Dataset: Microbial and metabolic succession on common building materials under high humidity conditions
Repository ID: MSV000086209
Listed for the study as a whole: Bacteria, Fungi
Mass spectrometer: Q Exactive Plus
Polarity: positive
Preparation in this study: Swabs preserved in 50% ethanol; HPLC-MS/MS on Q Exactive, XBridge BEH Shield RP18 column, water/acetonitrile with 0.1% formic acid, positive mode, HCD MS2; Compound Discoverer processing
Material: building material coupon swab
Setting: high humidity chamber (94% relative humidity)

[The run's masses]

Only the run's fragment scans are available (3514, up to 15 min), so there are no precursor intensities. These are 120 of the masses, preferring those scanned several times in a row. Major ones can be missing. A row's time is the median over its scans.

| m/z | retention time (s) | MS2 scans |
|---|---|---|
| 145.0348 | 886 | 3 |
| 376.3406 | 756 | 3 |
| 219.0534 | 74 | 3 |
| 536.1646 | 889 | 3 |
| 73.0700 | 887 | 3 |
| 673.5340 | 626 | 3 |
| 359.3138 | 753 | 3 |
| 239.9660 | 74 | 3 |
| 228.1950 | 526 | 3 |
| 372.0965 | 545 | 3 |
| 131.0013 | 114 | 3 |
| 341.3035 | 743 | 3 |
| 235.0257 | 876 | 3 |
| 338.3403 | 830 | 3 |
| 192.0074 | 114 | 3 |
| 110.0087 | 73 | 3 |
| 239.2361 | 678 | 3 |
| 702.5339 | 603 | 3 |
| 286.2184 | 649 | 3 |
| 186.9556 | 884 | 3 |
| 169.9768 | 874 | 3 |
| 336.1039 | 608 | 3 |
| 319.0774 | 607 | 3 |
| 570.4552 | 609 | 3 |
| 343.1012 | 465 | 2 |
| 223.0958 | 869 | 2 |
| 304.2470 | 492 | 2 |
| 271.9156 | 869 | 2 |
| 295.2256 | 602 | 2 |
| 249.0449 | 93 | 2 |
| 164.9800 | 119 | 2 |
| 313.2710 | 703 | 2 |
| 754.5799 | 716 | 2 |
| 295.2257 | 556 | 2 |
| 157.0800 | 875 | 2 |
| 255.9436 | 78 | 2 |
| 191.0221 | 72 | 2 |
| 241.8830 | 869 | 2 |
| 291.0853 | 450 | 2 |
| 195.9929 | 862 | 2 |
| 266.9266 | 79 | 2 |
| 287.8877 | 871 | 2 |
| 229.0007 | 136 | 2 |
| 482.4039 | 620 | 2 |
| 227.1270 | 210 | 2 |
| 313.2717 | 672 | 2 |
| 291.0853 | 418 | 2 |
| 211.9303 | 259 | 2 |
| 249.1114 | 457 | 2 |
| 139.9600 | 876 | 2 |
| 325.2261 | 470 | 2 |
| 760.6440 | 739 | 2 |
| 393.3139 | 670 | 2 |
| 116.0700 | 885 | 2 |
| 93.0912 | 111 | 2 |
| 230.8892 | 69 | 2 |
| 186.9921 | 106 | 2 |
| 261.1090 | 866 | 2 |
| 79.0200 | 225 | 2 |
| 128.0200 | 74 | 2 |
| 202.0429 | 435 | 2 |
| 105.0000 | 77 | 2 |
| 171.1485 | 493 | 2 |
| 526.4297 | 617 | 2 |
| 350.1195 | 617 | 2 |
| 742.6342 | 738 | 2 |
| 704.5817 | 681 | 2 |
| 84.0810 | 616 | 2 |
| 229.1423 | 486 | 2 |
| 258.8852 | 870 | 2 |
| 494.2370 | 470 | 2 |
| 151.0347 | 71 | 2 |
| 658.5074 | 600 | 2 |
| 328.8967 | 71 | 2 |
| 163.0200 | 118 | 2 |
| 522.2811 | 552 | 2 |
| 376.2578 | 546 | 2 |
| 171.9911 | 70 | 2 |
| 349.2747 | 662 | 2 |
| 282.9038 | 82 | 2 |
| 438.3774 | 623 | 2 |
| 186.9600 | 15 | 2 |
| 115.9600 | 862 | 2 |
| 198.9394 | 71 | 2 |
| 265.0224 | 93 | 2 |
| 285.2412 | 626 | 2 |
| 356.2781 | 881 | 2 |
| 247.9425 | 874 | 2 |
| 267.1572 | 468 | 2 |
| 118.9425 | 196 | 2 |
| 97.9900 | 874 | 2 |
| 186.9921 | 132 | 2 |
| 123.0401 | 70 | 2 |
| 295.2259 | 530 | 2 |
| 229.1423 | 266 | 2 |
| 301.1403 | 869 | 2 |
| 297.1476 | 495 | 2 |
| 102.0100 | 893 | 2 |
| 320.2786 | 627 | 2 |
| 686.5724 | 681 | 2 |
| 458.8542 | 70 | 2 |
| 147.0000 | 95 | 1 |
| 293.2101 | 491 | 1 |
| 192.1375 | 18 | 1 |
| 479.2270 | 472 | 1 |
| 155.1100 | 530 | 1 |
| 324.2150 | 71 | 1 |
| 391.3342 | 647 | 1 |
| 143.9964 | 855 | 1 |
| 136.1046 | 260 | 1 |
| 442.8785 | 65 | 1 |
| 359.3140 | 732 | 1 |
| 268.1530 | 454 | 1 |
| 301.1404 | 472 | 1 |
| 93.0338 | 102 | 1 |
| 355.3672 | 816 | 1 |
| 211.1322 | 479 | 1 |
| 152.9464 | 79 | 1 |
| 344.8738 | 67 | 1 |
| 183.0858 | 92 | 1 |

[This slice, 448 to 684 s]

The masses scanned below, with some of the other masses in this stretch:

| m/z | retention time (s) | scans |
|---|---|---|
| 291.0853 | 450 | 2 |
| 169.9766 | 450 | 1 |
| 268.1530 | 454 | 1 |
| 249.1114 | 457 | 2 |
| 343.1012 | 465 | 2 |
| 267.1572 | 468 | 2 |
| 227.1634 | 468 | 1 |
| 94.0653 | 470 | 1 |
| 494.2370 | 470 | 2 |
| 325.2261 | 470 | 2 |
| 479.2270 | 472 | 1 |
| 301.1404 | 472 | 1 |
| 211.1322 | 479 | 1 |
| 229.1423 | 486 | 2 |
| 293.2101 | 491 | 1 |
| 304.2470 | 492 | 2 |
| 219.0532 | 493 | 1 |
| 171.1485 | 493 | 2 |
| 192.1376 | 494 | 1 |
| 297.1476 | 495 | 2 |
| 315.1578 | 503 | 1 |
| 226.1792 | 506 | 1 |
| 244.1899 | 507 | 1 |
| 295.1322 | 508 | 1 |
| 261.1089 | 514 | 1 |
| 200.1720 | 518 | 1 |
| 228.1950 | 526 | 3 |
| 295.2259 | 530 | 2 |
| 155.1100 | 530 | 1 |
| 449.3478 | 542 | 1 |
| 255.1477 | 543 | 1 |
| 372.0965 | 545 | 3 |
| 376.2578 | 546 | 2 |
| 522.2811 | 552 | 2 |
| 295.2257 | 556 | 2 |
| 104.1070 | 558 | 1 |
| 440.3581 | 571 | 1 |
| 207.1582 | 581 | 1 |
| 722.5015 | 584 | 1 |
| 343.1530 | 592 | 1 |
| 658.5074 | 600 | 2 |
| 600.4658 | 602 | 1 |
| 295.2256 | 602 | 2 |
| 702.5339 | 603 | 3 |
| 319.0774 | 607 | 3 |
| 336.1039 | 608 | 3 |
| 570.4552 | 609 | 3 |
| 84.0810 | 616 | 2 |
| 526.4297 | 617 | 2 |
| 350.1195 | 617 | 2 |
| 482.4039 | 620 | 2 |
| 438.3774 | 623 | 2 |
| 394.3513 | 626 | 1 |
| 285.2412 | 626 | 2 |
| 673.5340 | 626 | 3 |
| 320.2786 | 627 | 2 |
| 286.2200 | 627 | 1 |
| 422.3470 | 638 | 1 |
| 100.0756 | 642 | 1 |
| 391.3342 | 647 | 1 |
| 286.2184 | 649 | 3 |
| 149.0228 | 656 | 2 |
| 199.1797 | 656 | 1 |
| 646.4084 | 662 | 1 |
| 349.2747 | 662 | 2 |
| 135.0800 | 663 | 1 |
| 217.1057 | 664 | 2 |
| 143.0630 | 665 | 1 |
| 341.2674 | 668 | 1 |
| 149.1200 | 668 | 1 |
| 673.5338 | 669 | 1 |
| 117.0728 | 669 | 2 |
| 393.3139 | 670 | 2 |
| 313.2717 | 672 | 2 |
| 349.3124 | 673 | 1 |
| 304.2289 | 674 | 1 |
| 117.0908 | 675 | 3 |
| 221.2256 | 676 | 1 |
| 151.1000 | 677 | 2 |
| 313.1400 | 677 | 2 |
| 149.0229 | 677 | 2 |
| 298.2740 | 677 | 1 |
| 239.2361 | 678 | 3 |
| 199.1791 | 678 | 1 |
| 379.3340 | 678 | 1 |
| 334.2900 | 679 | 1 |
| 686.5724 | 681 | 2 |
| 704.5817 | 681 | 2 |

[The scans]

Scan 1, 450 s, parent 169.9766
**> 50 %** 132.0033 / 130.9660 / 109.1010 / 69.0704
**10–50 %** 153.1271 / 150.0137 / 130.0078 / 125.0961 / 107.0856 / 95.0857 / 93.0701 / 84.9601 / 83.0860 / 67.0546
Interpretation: No confident formula. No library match.

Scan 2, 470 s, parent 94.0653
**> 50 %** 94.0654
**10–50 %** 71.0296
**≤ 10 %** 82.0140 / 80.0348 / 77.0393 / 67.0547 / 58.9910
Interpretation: Losses from the precursor: HCN to 67.0547. The ion is C6H8N+. This scan alone may not settle the call.

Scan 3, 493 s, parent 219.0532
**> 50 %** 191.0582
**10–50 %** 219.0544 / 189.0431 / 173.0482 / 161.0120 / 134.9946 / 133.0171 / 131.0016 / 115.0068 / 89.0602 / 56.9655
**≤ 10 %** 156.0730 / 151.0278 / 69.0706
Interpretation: Losses from the precursor: CO to 191.0582, CH2O to 189.0431, CH2O2 to 173.0482. By mass alone: 89.0602 C4H9O2+, 69.0706 C5H9+. Ranked ion formulas (unconfirmed): C9H12KN2O2+ 0.28; C6H11N4O3S+ 0.09. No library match.

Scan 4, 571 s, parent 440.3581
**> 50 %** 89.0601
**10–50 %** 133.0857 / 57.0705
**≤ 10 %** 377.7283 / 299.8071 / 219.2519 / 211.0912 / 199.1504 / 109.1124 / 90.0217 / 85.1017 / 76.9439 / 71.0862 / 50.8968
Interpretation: C22H50NO7+; most likely C22H46O7 as [M+NH4]+. No structure assigned. Class: Organooxygen compounds. This scan alone may not settle the call.
Ranked candidates for C22H46O7 [M+NH4]+:
- 0.08 CCCCCCCCC(C)OCCOCCOCCOCCOCCOCCO (in silico)
- 0.07 CCCCCCCCCCOCCOCCOCCOCCOCCOCCO
- 0.04 CCCCCCC(CCC)OCCOCCOCCOCCOCCOCCO
- 0.03 CCCCCC(CCCC)OCCOCCOCCOCCOCCOCCO
- 0.78 not listed

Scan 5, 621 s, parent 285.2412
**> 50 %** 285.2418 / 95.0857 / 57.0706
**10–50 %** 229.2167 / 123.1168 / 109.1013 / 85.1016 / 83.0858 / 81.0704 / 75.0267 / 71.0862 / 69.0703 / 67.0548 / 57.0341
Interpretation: The ion is C17H33O3+. Class: Glycerolipids.

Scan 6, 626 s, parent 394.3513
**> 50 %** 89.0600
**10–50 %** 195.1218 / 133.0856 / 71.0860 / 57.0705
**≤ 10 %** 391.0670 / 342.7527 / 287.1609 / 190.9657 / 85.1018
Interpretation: C21H48NO5+; most likely C21H44O5 as [M+NH4]+. No structure assigned. Class: Organooxygen compounds.

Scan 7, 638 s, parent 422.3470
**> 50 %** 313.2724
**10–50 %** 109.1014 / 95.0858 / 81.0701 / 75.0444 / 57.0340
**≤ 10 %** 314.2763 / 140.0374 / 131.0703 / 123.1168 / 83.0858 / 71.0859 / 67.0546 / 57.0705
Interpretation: C22H48NO6+; most likely C22H44O6 as [M+NH4]+. No structure assigned. Class: Glycerolipids.
Ranked candidates for C22H44O6 [M+NH4]+:
- 0.42 [3-(2,3-dihydroxypropoxy)-2-hydroxypropyl] hexadecanoate, CCCCCCCCCCCCCCCC(=O)OCC(O)COCC(O)CO
- 0.05 CC(C)CCCCCCCCCCCCC(=O)OCC(O)COCC(O)CO
- 0.05 CCCCCCCCCCCCCCCC(=O)OC(CO)COCC(O)CO (in silico)
- 0.04 [2-(2,3-dihydroxypropoxy)-3-hydroxypropyl] hexadecanoate, CCCCCCCCCCCCCCCC(=O)OCC(CO)OCC(O)CO
- 0.44 not listed

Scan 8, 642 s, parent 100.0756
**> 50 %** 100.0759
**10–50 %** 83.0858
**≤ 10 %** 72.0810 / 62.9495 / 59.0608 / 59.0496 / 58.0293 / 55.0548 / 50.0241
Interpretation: Losses from the precursor: CO to 72.0810, C3H6 to 58.0293, CH3NO to 55.0548. C5H10NO+; most likely C5H9NO as [M+H]+. No structure assigned.

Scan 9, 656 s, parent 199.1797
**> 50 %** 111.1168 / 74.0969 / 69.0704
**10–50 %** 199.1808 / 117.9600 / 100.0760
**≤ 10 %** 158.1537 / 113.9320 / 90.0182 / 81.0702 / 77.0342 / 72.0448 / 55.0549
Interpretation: C11H23N2O+; most likely C11H22N2O as [M+H]+. No structure assigned.
Ranked candidates for C11H22N2O [M+H]+:
- 0.06 3-cyclohexyl-1,1-diethylurea, CCN(CC)C(=O)NC1CCCCC1
- 0.04 1-ethyl-3-[(2,2,3,3-tetramethylcyclopropyl)methyl]urea, CCNC(=O)NCC1C(C)(C)C1(C)C
- 0.90 not listed

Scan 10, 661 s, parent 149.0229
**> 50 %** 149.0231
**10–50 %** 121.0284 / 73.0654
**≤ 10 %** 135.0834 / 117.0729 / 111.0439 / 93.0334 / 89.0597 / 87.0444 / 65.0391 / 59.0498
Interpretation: Losses from the precursor: CO to 121.0284. The ion is C8H5O3+.

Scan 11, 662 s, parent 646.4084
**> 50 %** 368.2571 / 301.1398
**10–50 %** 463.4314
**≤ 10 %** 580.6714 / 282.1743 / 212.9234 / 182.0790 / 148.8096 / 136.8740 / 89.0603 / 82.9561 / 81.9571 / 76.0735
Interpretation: The ion is C40H56NO6+. Another ion of the same compound would help confirm this. Some main peaks are unassigned, so the spectrum may be mixed.

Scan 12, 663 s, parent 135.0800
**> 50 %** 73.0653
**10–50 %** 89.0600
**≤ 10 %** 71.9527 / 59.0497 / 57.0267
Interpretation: The ion is C9H11O+.

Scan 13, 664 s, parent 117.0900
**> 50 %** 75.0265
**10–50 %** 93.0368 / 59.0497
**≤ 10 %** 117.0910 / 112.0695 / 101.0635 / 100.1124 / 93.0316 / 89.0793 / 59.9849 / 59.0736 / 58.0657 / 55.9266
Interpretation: Ion formula probably C6H13O2+. This scan alone may not settle the call. Some main peaks are unassigned, so the spectrum may be mixed.

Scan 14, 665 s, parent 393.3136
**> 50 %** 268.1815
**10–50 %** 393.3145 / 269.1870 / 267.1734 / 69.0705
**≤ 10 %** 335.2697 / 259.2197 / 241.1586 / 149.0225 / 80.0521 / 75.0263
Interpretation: Ion formula probably C28H41O+. This scan alone may not settle the call.

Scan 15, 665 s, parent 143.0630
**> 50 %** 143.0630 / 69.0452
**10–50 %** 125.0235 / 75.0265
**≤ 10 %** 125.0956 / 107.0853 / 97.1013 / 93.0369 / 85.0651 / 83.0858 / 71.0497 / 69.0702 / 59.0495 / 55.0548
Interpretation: C6H11N2S+; most likely C6H10N2S as [M+H]+. No structure assigned. This scan alone may not settle the call.
Ranked candidates for C6H10N2S [M+H]+:
- 0.17 3-imidazol-1-ylpropane-1-thiol, SCCCn1ccnc1
- 0.83 not listed

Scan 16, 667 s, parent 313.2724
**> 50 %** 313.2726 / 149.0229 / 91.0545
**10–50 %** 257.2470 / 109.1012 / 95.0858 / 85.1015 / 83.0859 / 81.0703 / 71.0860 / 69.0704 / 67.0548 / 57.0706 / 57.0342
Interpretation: A weak lead: MG 16:0, C19H38O4, [M+H-H2O]+.

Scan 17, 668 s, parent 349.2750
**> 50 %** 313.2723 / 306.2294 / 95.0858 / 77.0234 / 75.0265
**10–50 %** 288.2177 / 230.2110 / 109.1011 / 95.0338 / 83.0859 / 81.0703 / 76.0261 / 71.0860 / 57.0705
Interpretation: By mass alone: 109.1011 C8H13+, 95.0858 C7H11+, 81.0703 C6H9+, 77.0234 C2H5O3+, 57.0705 C4H9+. No confident formula. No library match.

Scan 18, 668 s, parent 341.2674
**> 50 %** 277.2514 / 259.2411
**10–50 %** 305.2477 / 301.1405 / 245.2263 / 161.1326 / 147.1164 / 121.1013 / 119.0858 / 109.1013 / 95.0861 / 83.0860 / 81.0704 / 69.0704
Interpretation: C20H37O4+; most likely C20H36O4 as [M+H]+. No structure assigned.

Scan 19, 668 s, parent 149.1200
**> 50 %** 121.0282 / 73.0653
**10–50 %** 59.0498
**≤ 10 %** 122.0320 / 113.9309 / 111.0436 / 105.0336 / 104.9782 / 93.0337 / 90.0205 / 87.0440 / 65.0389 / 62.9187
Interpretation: No confident formula. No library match.

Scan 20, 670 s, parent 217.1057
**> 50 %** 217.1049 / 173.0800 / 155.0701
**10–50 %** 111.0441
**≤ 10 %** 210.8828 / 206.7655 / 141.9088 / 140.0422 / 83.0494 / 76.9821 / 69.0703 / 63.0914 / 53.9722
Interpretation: By mass alone: 69.0703 C5H9+. Ranked ion formulas (unconfirmed): C10H17O5+ 0.59. If right, neutral C10H16O5, [M+H]+. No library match.

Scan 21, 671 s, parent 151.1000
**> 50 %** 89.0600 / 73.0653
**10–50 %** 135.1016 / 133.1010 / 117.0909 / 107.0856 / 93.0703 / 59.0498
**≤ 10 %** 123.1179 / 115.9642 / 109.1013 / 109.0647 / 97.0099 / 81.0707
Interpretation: By mass alone: 109.1013 C8H13+, 107.0856 C8H11+, 93.0703 C7H9+, 81.0707 C6H9+. No confident formula. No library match.

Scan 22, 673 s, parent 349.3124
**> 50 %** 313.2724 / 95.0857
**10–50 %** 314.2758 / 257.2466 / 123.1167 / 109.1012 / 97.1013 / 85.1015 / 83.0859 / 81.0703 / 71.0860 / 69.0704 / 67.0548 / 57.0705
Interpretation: Likely the lipid MG 16:0 (C19H38O4, [M+NH4]+). The selected precursor is its M+1 isotope peak.

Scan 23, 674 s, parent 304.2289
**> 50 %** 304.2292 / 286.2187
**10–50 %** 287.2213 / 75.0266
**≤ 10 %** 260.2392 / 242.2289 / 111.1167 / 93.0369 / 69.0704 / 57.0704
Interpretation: Losses from the precursor: H2O to 286.2187. By mass alone: 111.1167 C8H15+, 69.0704 C5H9+. Ranked ion formulas (unconfirmed): C16H34NO2S+ 0.37. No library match.

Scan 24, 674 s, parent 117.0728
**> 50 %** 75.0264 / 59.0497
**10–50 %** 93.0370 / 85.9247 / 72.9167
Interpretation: Losses from the precursor: C3H6 to 75.0264. The ion is C6H13S+. Some main peaks are unassigned, so the spectrum may be mixed.

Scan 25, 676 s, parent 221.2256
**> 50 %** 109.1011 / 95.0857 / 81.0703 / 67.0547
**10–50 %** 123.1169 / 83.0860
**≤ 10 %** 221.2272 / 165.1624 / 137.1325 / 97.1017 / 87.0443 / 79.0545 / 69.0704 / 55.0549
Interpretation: The ion is C16H29+.

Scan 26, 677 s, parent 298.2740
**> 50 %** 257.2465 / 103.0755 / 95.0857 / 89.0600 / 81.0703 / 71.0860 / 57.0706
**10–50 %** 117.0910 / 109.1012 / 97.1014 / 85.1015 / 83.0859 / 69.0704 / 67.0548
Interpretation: The ion is C18H36NO2+.

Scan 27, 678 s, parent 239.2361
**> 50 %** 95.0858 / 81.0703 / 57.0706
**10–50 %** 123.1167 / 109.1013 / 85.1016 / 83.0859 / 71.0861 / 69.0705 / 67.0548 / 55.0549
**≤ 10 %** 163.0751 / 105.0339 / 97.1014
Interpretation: The ion is C16H31O+. Class: Fatty Acyls.

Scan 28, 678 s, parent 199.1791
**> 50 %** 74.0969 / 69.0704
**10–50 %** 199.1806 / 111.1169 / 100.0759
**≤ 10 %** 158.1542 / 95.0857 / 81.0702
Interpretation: C11H23N2O+; most likely C11H22N2O as [M+H]+. No structure assigned.
Ranked candidates for C11H22N2O [M+H]+:
- 0.21 3-cyclohexyl-1,1-diethylurea, CCN(CC)C(=O)NC1CCCCC1
- 0.79 not listed

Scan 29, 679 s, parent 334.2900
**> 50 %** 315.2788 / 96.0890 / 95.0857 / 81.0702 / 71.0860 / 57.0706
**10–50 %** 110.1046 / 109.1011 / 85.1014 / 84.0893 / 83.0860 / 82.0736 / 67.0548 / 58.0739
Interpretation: By mass alone: 95.0857 C7H11+, 83.0860 C6H11+, 81.0702 C6H9+, 71.0860 C5H11+, 57.0706 C4H9+. No confident formula. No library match.

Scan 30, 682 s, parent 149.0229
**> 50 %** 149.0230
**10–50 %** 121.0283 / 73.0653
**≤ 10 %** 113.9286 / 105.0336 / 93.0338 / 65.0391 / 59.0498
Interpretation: Losses from the precursor: CO to 121.0283. The ion is C8H5O3+.

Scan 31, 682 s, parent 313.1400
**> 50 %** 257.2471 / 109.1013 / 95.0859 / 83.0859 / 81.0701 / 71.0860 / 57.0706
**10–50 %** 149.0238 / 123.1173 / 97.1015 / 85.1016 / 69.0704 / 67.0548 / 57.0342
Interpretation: [M+H]+ of C19H20O4; a weak lead is Benzyl butyl phthalate, CCCCOC(=O)c1ccccc1C(=O)OCc1ccccc1 or something close to it. This scan alone may not settle the call.
Ranked candidates for C19H20O4 [M+H]+:
- 0.26 Benzyl butyl phthalate, CCCCOC(=O)c1ccccc1C(=O)OCc1ccccc1
- 0.74 not listed

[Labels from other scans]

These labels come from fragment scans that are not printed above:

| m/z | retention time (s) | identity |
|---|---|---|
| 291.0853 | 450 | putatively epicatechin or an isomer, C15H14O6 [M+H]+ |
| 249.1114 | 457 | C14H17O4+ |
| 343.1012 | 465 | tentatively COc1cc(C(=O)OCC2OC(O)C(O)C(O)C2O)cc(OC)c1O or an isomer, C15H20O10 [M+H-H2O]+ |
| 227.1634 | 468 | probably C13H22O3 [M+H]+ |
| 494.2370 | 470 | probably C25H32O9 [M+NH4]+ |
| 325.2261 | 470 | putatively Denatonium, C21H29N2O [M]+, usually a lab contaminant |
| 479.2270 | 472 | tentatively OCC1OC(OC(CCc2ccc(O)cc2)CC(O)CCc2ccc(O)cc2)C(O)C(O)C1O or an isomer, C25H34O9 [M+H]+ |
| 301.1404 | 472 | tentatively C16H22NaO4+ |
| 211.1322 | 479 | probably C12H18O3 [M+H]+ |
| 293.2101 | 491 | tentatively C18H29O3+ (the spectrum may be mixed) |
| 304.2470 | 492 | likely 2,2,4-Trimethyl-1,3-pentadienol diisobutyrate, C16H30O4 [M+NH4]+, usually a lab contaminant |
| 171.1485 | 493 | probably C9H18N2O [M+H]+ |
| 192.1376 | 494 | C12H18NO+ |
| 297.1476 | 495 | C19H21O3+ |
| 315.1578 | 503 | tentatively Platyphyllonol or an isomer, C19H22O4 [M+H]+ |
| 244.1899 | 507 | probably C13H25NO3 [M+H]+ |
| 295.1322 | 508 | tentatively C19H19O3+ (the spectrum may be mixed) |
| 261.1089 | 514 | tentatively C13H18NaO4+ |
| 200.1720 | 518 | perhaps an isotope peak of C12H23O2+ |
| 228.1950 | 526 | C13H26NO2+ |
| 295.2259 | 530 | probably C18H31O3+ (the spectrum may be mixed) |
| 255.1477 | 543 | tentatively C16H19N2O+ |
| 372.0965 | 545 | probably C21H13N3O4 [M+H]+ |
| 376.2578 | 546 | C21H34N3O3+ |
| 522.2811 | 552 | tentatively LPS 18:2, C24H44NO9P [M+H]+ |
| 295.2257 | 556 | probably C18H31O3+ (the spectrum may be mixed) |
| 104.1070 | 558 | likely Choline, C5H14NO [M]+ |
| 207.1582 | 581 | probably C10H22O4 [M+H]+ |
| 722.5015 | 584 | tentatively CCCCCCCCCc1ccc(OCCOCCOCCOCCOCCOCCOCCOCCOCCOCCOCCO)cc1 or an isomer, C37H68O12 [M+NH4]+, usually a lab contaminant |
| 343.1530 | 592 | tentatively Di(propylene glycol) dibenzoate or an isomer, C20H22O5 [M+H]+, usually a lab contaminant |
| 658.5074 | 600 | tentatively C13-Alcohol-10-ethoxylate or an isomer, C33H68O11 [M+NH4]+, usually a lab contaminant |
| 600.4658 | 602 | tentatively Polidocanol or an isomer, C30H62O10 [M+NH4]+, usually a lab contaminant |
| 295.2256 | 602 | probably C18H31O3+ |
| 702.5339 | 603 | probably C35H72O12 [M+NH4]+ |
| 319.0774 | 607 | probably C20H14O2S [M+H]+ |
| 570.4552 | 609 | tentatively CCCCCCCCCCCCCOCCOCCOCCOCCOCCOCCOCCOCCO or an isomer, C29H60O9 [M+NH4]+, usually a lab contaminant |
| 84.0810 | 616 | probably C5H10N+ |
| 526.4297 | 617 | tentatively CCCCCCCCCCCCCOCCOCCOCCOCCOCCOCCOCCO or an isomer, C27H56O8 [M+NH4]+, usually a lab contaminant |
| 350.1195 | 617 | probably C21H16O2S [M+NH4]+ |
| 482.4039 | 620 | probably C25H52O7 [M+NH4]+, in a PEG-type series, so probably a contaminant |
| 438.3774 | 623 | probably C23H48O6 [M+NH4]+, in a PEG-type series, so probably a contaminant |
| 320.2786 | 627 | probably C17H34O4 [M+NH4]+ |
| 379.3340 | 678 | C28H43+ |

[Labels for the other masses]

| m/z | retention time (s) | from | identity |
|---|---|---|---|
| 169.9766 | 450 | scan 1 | unassigned |
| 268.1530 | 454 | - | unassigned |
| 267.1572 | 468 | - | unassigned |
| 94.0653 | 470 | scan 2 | probably C6H8N+ |
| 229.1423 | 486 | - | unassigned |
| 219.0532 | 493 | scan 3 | unassigned |
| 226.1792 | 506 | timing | probably [M+H-H2O]+ of the molecule that gives 244.1899 (C13H25NO3) |
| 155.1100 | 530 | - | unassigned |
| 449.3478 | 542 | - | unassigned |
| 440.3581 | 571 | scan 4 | probably C22H46O7 [M+NH4]+ |
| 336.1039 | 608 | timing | probably [M+NH4]+ of the molecule that gives 319.0774 (C20H14O2S) |
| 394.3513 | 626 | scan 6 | probably C21H44O5 [M+NH4]+, in a PEG-type series, so probably a contaminant |
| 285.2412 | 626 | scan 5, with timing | probably [M+H-H2O]+ of the molecule that gives 320.2786 (C17H34O4) |
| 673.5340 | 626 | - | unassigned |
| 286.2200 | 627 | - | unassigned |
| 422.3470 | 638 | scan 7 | probably C22H44O6 [M+NH4]+ |
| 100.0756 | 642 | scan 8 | probably C5H9NO [M+H]+ |
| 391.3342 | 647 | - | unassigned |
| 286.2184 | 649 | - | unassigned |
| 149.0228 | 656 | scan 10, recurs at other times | probably C8H5O3+ (perhaps background, or a peak's tail) |
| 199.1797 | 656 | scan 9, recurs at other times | probably C11H22N2O [M+H]+ (perhaps background, or a peak's tail) |
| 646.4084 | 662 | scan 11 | probably C40H56NO6+ (the spectrum may be mixed) |
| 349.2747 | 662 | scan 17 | unassigned |
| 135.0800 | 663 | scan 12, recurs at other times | probably C9H11O+ (perhaps background, or a peak's tail) |
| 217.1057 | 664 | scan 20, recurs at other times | unassigned (perhaps background, or a peak's tail) |
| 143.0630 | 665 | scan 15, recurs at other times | probably C6H10N2S [M+H]+ (perhaps background, or a peak's tail) |
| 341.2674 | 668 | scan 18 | probably C20H36O4 [M+H]+ |
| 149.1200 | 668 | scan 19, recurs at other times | unassigned (perhaps background, or a peak's tail) |
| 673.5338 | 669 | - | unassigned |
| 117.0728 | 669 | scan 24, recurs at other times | probably C6H13S+ (the spectrum may be mixed) (perhaps background, or a peak's tail) |
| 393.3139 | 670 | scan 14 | tentatively C28H41O+ |
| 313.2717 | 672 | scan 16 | tentatively MG 16:0, C19H38O4 [M+H-H2O]+ |
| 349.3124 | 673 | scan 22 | perhaps an isotope peak of C19H42NO4+ |
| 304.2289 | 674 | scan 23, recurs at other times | unassigned (perhaps background, or a peak's tail) |
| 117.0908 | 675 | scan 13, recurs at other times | tentatively C6H13O2+ (the spectrum may be mixed) (perhaps background, or a peak's tail) |
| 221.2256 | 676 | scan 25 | C16H29+ |
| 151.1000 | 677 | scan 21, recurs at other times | unassigned (perhaps background, or a peak's tail) |
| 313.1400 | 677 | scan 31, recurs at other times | tentatively Benzyl butyl phthalate or an isomer, C19H20O4 [M+H]+, usually a lab contaminant (perhaps background, or a peak's tail) |
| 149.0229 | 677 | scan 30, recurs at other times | probably C8H5O3+ (perhaps background, or a peak's tail) |
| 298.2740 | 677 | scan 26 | C18H36NO2+ |
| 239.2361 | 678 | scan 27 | C16H31O+ |
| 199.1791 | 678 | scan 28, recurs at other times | probably C11H22N2O [M+H]+ (perhaps background, or a peak's tail) |
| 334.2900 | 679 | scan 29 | unassigned |
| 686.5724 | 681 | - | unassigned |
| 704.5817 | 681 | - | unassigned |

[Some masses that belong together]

- At 507 s, 2 masses probably come from one molecule, C13H25NO3: 244.1899 [M+H]+ and 226.1792 [M+H-H2O]+.
- At 607 s, 2 masses probably come from one molecule, C20H14O2S: 319.0774 [M+H]+ and 336.1039 [M+NH4]+.
- At 627 s, 2 masses probably come from one molecule, C17H34O4: 320.2786 [M+NH4]+ and 285.2412 [M+H-H2O]+.